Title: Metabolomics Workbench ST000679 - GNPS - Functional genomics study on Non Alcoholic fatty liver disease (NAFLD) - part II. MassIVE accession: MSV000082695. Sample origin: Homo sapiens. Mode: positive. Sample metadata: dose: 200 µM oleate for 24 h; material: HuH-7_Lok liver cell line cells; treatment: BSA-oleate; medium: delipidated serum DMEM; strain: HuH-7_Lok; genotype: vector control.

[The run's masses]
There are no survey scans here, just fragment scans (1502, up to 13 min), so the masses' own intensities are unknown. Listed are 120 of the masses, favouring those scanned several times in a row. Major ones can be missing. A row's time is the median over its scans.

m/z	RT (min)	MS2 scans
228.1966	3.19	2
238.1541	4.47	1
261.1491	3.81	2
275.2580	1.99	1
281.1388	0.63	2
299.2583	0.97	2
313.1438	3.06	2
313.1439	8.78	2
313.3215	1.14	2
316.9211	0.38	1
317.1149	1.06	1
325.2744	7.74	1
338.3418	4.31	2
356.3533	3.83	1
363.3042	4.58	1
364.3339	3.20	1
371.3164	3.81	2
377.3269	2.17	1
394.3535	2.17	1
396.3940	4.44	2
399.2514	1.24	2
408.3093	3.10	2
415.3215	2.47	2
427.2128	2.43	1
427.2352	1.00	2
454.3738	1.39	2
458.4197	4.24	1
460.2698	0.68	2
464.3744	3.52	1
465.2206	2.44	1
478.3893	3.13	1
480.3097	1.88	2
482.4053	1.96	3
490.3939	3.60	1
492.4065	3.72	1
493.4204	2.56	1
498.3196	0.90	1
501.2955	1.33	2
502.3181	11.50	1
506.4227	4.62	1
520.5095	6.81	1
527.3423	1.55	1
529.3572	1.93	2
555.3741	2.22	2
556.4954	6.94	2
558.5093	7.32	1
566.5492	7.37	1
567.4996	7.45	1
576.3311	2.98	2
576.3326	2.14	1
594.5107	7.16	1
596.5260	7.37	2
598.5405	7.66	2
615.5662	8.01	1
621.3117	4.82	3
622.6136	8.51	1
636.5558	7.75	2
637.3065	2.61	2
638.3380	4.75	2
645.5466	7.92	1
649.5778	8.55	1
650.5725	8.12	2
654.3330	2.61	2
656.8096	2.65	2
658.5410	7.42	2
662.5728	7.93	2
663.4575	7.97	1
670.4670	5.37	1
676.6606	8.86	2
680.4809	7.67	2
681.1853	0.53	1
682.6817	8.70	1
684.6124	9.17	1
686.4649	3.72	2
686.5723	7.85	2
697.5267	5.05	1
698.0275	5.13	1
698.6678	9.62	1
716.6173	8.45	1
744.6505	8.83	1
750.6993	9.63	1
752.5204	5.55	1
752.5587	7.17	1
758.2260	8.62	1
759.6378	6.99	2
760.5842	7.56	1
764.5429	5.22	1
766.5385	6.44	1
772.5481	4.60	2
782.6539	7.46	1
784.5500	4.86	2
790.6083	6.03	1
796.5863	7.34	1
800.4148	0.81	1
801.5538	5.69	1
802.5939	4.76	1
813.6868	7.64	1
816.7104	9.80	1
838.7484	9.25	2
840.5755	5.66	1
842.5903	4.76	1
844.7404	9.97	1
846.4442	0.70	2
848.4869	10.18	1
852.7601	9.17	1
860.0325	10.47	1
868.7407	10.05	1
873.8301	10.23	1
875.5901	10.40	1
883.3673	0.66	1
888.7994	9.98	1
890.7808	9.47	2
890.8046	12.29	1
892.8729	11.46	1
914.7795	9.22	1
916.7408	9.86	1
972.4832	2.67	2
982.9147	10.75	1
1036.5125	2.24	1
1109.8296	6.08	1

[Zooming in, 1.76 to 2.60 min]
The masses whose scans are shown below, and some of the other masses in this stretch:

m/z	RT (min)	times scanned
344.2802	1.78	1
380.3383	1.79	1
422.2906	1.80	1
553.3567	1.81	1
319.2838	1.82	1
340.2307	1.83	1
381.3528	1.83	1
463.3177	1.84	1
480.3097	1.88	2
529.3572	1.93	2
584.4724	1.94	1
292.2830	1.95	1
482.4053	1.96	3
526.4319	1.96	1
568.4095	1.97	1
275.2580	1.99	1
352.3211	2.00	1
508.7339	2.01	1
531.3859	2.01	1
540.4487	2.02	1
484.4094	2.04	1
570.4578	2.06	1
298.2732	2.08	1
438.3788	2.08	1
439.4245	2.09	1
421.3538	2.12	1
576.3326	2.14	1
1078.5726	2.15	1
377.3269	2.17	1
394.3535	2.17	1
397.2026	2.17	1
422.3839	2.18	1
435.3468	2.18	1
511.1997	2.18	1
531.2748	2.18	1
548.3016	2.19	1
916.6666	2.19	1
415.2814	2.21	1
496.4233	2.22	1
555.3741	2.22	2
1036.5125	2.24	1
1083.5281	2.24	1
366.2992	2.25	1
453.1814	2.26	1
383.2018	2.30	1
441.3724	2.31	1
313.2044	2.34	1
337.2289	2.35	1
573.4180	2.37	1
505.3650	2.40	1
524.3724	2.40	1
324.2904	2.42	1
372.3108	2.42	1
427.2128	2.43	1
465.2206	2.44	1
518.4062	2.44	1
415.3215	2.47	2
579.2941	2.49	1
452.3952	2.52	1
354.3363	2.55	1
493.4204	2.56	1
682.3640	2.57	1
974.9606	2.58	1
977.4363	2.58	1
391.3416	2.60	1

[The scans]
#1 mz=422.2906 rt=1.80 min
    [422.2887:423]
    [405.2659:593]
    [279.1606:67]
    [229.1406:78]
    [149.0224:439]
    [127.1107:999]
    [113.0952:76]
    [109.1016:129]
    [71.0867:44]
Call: Ion C24H40NO5+, likely [M+NH4]+ of C24H36O5; structure open. (p = 0.85).
Peaks: 422.2887 = C24H40NO5+ precursor | 405.2659 = C24H37O5+ (NH3 lost) | 279.1606 = C16H23O4+ (C8H17NO lost) | 149.0224 = C8H5O3+ | 127.1107 = C8H15O+ | 113.0952 = C7H13O+ | 109.1016 = C8H13+

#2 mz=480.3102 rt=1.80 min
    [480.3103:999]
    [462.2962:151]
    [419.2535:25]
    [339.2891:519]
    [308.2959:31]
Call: Lipid: LPE 18:1 (C23H46NO7P, [M+H]+). Double-bond position and branching are not determined.
Peaks: 480.3103 = C23H47NO7P+ precursor | 462.2962 = C23H45NO6P+ (H2O lost) | 419.2535 = C21H40O6P+ (C2H7NO lost) | 339.2891 = C21H39O3+ (C2H8NO4P lost) | 308.2959 = C20H38NO+ (C3H9O6P lost)

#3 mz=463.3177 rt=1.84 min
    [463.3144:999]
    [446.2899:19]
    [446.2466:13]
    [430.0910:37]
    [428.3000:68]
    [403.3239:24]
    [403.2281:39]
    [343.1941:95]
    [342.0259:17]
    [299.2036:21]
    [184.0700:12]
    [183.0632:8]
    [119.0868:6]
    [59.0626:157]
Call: Ion formula C26H43N2O5+; adduct and structure open. Another ion of the same compound would help confirm this.

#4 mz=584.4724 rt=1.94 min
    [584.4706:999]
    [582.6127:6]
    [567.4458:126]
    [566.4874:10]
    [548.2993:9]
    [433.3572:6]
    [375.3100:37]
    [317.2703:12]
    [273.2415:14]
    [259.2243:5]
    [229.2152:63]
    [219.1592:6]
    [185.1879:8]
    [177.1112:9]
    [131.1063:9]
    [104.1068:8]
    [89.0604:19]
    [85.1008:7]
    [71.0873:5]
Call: Mass differences fit NH3 to 567.4458. Fragments with one fitting formula: 104.1068 C5H14NO+, 89.0604 C4H9O2+, 85.1008 C6H13+. Possible markers: 89.0604 (polyethylene glycol unit). No formula scored well. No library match.

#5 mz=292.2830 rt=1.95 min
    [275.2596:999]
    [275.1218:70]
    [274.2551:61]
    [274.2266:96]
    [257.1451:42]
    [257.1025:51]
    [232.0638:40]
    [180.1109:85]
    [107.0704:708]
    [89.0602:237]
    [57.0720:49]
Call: Fragments with one fitting formula: 107.0704 C4H11O3+, 89.0602 C4H9O2+. Possible markers: 89.0602 (polyethylene glycol unit). No formula scored well. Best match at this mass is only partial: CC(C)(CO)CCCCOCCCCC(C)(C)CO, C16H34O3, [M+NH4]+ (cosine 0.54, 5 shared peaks).

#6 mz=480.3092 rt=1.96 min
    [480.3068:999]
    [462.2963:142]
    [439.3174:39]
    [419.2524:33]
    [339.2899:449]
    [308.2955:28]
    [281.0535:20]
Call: Fragments are those of a lysophosphatidylethanolamine. Mass fits LPE 18:1, C23H46NO7P, as [M+H]+.
Peaks: 480.3068 = C23H47NO7P+ precursor | 462.2963 = C23H45NO6P+ (H2O lost) | 339.2899 = C21H39O3+ (C2H8NO4P lost) | 308.2955 = C20H38NO+ (C3H9O6P lost)

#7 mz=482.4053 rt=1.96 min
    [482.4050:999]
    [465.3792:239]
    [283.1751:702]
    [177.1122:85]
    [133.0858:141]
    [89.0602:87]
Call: Ion C25H56NO7+, likely [M+NH4]+ of C25H52O7; structure open. (p = 0.94).
Peaks: 482.4050 = C25H56NO7+ precursor | 465.3792 = C25H53O7+ (NH3 lost) | 283.1751 = C12H27O7+ (C13H29N lost)
Chance of each structure for C25H52O7 [M+NH4]+: CCCCCCCCCCCCCOCCOCCOCCOCCOCCOCCO, p=0.22 | CCCCCCCCCCCC(C)OCCOCCOCCOCCOCCOCCO (in silico), p=0.10 | other, p=0.68

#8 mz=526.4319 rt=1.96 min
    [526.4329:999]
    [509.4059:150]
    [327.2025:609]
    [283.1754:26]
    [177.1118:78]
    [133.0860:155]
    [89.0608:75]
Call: Ion C27H60NO8+, likely [M+NH4]+ of C27H56O8; structure open. (p = 0.92).
Peaks: 526.4329 = C27H60NO8+ precursor | 509.4059 = C27H57O8+ (NH3 lost) | 327.2025 = C14H31O8+ (C13H29N lost) | 283.1754 = C12H27O7+

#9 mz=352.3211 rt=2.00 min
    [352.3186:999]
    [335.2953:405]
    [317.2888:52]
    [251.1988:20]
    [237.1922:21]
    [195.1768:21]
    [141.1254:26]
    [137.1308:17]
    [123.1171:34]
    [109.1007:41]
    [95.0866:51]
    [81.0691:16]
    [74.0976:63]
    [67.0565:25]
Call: Ion formula probably C22H42NO2+. The call may need more than this one scan. (p = 0.57).
Peaks: 352.3186 = C22H42NO2+ precursor | 335.2953 = C22H39O2+ (NH3 lost) | 251.1988 = C16H27O2+ (C6H15N lost) | 123.1171 = C9H15+ | 109.1007 = C8H13+ | 81.0691 = C6H9+

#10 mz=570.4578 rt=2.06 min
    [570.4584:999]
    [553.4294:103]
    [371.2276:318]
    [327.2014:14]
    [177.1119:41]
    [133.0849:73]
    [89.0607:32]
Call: Ion C29H64NO9+, likely [M+NH4]+ of C29H60O9; structure open. (p = 0.96).
Peaks: 570.4584 = C29H64NO9+ precursor | 553.4294 = C29H61O9+ (NH3 lost) | 371.2276 = C16H35O9+ (C13H29N lost) | 327.2014 = C14H31O8+ | 177.1119 = C8H17O4+ | 133.0849 = C6H13O3+ | 89.0607 = C4H9O2+
Chance of each structure for C29H60O9 [M+NH4]+: CCCCCCCCCCCC(C)OCCOCCOCCOCCOCCOCCOCCOCCO, p=0.23 | CCCCCCCCCCCCCOCCOCCOCCOCCOCCOCCOCCOCCO, p=0.06 | CCCCCCC(CCCCCC)OCCOCCOCCOCCOCCOCCOCCOCCO (in silico), p=0.03 | other, p=0.68

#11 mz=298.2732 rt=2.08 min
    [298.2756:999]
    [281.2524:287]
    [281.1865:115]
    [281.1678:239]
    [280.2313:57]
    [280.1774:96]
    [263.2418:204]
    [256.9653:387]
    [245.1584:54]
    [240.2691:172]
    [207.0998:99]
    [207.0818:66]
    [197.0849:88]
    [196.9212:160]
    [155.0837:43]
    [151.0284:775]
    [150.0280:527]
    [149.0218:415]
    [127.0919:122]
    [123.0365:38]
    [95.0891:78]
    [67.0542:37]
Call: Ion formula probably C18H36NO2+. Some main peaks are unassigned, so the spectrum may be mixed.

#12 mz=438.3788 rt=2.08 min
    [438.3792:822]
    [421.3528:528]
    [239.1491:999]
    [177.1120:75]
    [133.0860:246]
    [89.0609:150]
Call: Ion C23H52NO6+, likely [M+NH4]+ of C23H48O6; structure open. (p = 0.98). Class: Organooxygen compounds.
Peaks: 438.3792 = C23H52NO6+ precursor | 421.3528 = C23H49O6+ (NH3 lost) | 239.1491 = C10H23O6+ (C13H29N lost)
Chance of each structure for C23H48O6 [M+NH4]+: 2-[2-[2-[2-(2-tridecoxyethoxy)ethoxy]ethoxy]ethoxy]ethanol, CCCCCCCCCCCCCOCCOCCOCCOCCOCCO, p=0.20 | CCCCCCCCCCCC(C)OCCOCCOCCOCCOCCO (in silico), p=0.08 | CC(C)CC(C)CCCC(C)CCOCCOCCOCCOCCOCCO, p=0.03 | other, p=0.69

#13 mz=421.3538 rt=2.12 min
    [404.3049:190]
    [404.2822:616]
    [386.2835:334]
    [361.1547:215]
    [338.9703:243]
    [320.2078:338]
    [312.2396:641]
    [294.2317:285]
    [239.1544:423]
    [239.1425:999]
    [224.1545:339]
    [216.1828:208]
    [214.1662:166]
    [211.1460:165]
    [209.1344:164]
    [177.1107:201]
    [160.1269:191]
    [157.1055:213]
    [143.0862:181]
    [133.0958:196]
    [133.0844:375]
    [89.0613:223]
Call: Appears at about the same time as scan 12, and the two masses fit one molecule, C23H48O6, as [M+NH4]+ there and [M+H]+ here. So this ion is probably C23H49O6+.

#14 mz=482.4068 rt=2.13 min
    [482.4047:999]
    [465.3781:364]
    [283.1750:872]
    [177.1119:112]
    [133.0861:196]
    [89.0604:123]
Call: Ion C25H56NO7+, likely [M+NH4]+ of C25H52O7; structure open. (p = 0.94). Class: Organooxygen compounds.
Peaks: 482.4047 = C25H56NO7+ precursor | 465.3781 = C25H53O7+ (NH3 lost) | 283.1750 = C12H27O7+ (C13H29N lost)
Chance of each structure for C25H52O7 [M+NH4]+: CCCCCCCCCCCCCOCCOCCOCCOCCOCCOCCO, p=0.22 | CCCCCCCCCCCC(C)OCCOCCOCCOCCOCCOCCO (in silico), p=0.10 | other, p=0.68

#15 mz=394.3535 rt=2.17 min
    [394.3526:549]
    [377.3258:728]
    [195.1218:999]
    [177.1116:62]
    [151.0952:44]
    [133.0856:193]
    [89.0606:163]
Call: Ion C21H48NO5+, likely [M+NH4]+ of C21H44O5; structure open. (p = 0.95). Class: Organooxygen compounds.
Peaks: 394.3526 = C21H48NO5+ precursor | 377.3258 = C21H45O5+ (NH3 lost) | 195.1218 = C8H19O5+ (C13H29N lost)
Chance of each structure for C21H44O5 [M+NH4]+: 2-[2-[2-(2-tridecoxyethoxy)ethoxy]ethoxy]ethanol, CCCCCCCCCCCCCOCCOCCOCCOCCO, p=0.26 | 2-[2-[2-[2-(11-methyldodecoxy)ethoxy]ethoxy]ethoxy]ethanol, CC(C)CCCCCCCCCCOCCOCCOCCOCCO, p=0.03 | other, p=0.71

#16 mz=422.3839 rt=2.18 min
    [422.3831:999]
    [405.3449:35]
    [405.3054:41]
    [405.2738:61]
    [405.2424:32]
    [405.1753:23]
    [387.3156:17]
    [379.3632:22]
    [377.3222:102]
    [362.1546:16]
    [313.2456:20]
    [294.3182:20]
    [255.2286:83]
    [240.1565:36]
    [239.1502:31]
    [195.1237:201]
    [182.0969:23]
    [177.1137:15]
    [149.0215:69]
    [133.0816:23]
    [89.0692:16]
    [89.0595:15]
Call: Ion C23H52NO5+, likely [M+NH4]+ of C23H48O5; structure open.

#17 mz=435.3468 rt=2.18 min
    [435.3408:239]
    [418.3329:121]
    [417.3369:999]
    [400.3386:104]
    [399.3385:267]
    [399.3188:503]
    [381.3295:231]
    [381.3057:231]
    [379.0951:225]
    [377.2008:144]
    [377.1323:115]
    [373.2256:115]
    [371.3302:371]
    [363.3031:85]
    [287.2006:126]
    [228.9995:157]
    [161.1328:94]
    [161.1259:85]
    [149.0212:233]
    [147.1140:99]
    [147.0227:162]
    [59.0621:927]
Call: Ion formula C27H47O4+; adduct and structure open.

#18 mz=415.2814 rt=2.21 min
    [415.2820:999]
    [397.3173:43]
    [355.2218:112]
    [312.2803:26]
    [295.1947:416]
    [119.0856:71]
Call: Comes out with scan 15, and together they fit one molecule, C21H44O5, as [M+NH4]+ there and [M+K]+ here. That would make the ion C21H44KO5+.

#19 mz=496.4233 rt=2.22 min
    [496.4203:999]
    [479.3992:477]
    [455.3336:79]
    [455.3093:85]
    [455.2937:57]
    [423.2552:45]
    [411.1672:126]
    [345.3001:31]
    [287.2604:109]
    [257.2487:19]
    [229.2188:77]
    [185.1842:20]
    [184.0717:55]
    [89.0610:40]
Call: Ion formula probably C26H58NO7+. The call may need more than this one scan.

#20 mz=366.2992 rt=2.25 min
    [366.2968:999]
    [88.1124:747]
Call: Fragments with one fitting formula: 88.1124 C5H14N+. Ranked ion formulas (unconfirmed): C22H40NO3+ 0.48. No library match.

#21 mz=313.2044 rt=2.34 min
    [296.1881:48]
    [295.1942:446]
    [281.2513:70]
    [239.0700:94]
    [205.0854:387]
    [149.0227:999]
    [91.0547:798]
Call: Mass differences fit H2O to 295.1942. Fragments with one fitting formula: 91.0547 C7H7+. Possible markers: 91.0547 (benzyl or tropylium). No formula scored well. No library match.

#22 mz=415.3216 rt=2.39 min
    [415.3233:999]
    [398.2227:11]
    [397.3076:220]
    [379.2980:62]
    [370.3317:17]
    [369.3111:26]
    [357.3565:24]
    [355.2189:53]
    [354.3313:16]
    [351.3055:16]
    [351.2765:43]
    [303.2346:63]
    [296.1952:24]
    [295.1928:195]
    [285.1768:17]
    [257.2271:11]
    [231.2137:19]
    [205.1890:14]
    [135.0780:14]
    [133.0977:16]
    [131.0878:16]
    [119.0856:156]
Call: Ion formula C27H43O3+; adduct and structure open. (p = 0.97).
Peaks: 415.3233 = C27H43O3+ precursor | 397.3076 = C27H41O2+ (H2O lost) | 379.2980 = C27H39O+ (2 H2O lost) | 351.3055 = C26H39+ (CH2O2 + H2O lost) | 257.2271 = C19H29+ (C8H14O3 lost) | 119.0856 = C9H11+

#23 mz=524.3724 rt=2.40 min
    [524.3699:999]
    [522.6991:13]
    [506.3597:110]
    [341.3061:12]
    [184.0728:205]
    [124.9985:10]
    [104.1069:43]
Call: Fragments are those of a lysophosphatidylcholine. Mass fits LPC 18:0, C26H54NO7P, as [M+H]+.
Peaks: 524.3699 = C26H55NO7P+ precursor | 506.3597 = C26H53NO6P+ (H2O lost) | 341.3061 = C21H41O3+ (C5H14NO4P lost) | 184.0728 = C5H15NO4P+ | 104.1069 = C5H14NO+

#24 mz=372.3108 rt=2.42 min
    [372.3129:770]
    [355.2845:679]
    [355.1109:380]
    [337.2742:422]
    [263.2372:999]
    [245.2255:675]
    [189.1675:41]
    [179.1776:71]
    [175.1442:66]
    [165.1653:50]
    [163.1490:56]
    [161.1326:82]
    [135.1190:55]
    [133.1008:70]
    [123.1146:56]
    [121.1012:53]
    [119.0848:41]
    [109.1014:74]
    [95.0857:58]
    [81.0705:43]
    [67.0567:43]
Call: Ion formula C21H42NO4+; adduct and structure open. (p = 1.00).
Peaks: 372.3129 = C21H42NO4+ precursor | 355.2845 = C21H39O4+ (NH3 lost) | 337.2742 = C21H37O3+ (H2O + NH3 lost) | 263.2372 = C18H31O+ | 245.2255 = C18H29+ | 163.1490 = C12H19+ | 161.1326 = C12H17+ | 133.1008 = C10H13+ | 121.1012 = C9H13+ | 119.0848 = C9H11+ | 109.1014 = C8H13+ | 95.0857 = C7H11+ | 81.0705 = C6H9+

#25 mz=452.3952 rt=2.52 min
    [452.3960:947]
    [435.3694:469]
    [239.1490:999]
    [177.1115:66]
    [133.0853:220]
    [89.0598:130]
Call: Ion C24H54NO6+, likely [M+NH4]+ of C24H50O6; structure open. (p = 0.98).
Peaks: 452.3960 = C24H54NO6+ precursor | 435.3694 = C24H51O6+ (NH3 lost) | 239.1490 = C10H23O6+
Chance of each structure for C24H50O6 [M+NH4]+: CCCCCCCCCCCCCCOCCOCCOCCOCCOCCO, p=0.43 | CCCCCCCCCCCCC(C)OCCOCCOCCOCCOCCO (in silico), p=0.05 | other, p=0.52

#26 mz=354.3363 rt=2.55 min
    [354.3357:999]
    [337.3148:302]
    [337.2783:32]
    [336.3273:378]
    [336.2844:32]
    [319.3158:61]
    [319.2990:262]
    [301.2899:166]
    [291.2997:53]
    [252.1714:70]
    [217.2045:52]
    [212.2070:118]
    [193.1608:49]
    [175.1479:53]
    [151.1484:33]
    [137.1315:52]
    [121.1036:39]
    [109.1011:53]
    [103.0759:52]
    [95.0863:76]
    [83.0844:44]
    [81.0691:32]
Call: Ion formula C22H44NO2+; adduct and structure open. (p = 1.00).
Peaks: 354.3357 = C22H44NO2+ precursor | 336.3273 = C22H42NO+ (H2O lost) | 319.2990 = C22H39O+ (H2O + NH3 lost) | 301.2899 = C22H37+ (2 H2O + NH3 lost) | 175.1479 = C13H19+ | 151.1484 = C11H19+ | 137.1315 = C10H17+ | 109.1011 = C8H13+ | 103.0759 = C5H11O2+ | 95.0863 = C7H11+ | 83.0844 = C6H11+ | 81.0691 = C6H9+

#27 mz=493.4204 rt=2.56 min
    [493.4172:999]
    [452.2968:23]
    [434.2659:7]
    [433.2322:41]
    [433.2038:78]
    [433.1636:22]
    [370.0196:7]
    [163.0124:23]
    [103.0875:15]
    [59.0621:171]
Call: Ion formula C26H57N2O6+; adduct and structure open. Another ion of the same compound would help confirm this.

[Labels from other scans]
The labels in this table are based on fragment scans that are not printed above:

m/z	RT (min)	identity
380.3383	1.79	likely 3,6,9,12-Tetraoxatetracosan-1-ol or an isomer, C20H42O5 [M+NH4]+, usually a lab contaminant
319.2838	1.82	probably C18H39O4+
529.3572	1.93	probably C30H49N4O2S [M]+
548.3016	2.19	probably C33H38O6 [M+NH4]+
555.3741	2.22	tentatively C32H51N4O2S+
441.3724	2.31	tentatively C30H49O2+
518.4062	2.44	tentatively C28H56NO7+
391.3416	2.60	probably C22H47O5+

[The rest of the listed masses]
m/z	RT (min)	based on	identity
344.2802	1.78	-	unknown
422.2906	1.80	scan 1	probably C24H36O5 [M+NH4]+
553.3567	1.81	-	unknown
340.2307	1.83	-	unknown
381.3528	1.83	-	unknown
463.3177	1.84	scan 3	probably C26H43N2O5+
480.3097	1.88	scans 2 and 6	LPE 18:1, C23H46NO7P [M+H]+
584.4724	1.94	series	likely an ethoxylated polymer, in a series 44.026 Da apart in neutral mass
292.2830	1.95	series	likely an ethoxylated polymer, in a series 44.026 Da apart in neutral mass
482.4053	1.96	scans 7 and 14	probably C25H52O7 [M+NH4]+, in a PEG-type series, so probably a contaminant
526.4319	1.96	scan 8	probably C27H56O8 [M+NH4]+, in a PEG-type series, so probably a contaminant
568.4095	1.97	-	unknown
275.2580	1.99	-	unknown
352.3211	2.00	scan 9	tentatively C22H42NO2+
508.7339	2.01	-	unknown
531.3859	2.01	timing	probably [M+Na]+ of the molecule that gives 526.4319 (C27H56O8), in a PEG-type series, so probably a contaminant
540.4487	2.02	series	likely an ethoxylated polymer, in a series 44.026 Da apart in neutral mass
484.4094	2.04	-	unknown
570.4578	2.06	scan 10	probably C29H60O9 [M+NH4]+, in a PEG-type series, so probably a contaminant
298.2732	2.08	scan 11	tentatively C18H36NO2+ (the spectrum may be mixed)
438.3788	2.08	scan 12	probably C23H48O6 [M+NH4]+, in a PEG-type series, so probably a contaminant
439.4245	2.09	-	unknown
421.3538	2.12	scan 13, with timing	probably [M+H]+ of the molecule that gives 438.3788 (C23H48O6), in a PEG-type series, so probably a contaminant
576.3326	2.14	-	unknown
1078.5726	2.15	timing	probably [2M+NH4]+ of the molecule that gives 548.3016 (C33H38O6)
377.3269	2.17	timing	probably [M+H]+ of the molecule that gives 394.3535 (C21H44O5), in a PEG-type series, so probably a contaminant
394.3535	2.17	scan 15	probably C21H44O5 [M+NH4]+, in a PEG-type series, so probably a contaminant
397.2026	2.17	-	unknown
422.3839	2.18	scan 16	probably C23H48O5 [M+NH4]+
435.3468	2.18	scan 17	probably C27H47O4+
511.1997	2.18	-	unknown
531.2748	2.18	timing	probably [M+H]+ of the molecule that gives 548.3016 (C33H38O6)
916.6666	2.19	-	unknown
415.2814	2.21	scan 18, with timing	probably [M+K]+ of the molecule that gives 394.3535 (C21H44O5), in a PEG-type series, so probably a contaminant
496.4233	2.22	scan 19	tentatively C26H58NO7+, in a PEG-type series, so probably a contaminant
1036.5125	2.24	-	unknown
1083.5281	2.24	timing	probably [2M+Na]+ of the molecule that gives 548.3016 (C33H38O6)
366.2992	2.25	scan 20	unknown
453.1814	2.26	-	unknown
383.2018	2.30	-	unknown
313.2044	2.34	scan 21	unknown
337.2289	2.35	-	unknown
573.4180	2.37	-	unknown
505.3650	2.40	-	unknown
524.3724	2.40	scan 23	LPC 18:0, C26H54NO7P [M+H]+
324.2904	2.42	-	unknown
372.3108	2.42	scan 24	C21H42NO4+
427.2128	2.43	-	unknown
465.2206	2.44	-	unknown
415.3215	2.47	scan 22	C27H43O3+
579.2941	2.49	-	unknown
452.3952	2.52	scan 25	probably C24H50O6 [M+NH4]+, in a PEG-type series, so probably a contaminant
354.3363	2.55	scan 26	C22H44NO2+
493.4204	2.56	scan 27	probably C26H57N2O6+
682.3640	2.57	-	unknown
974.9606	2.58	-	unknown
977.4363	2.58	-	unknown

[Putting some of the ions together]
- At 1.96 min, 2 masses probably come from one molecule, C27H56O8, in a PEG-type series, so probably a contaminant: 526.4319 [M+NH4]+ and 531.3859 [M+Na]+.
- At 2.08 min, 2 masses probably come from one molecule, C23H48O6, in a PEG-type series, so probably a contaminant: 438.3788 [M+NH4]+ and 421.3538 [M+H]+.
- At 2.17 min, 3 masses probably come from one molecule, C21H44O5, in a PEG-type series, so probably a contaminant: 394.3535 [M+NH4]+, 377.3269 [M+H]+ and 415.2814 [M+K]+.
- At 2.19 min, 4 masses probably come from one molecule, C33H38O6: 548.3016 [M+NH4]+, 531.2748 [M+H]+, 1083.5281 [2M+Na]+ and 1078.5726 [2M+NH4]+.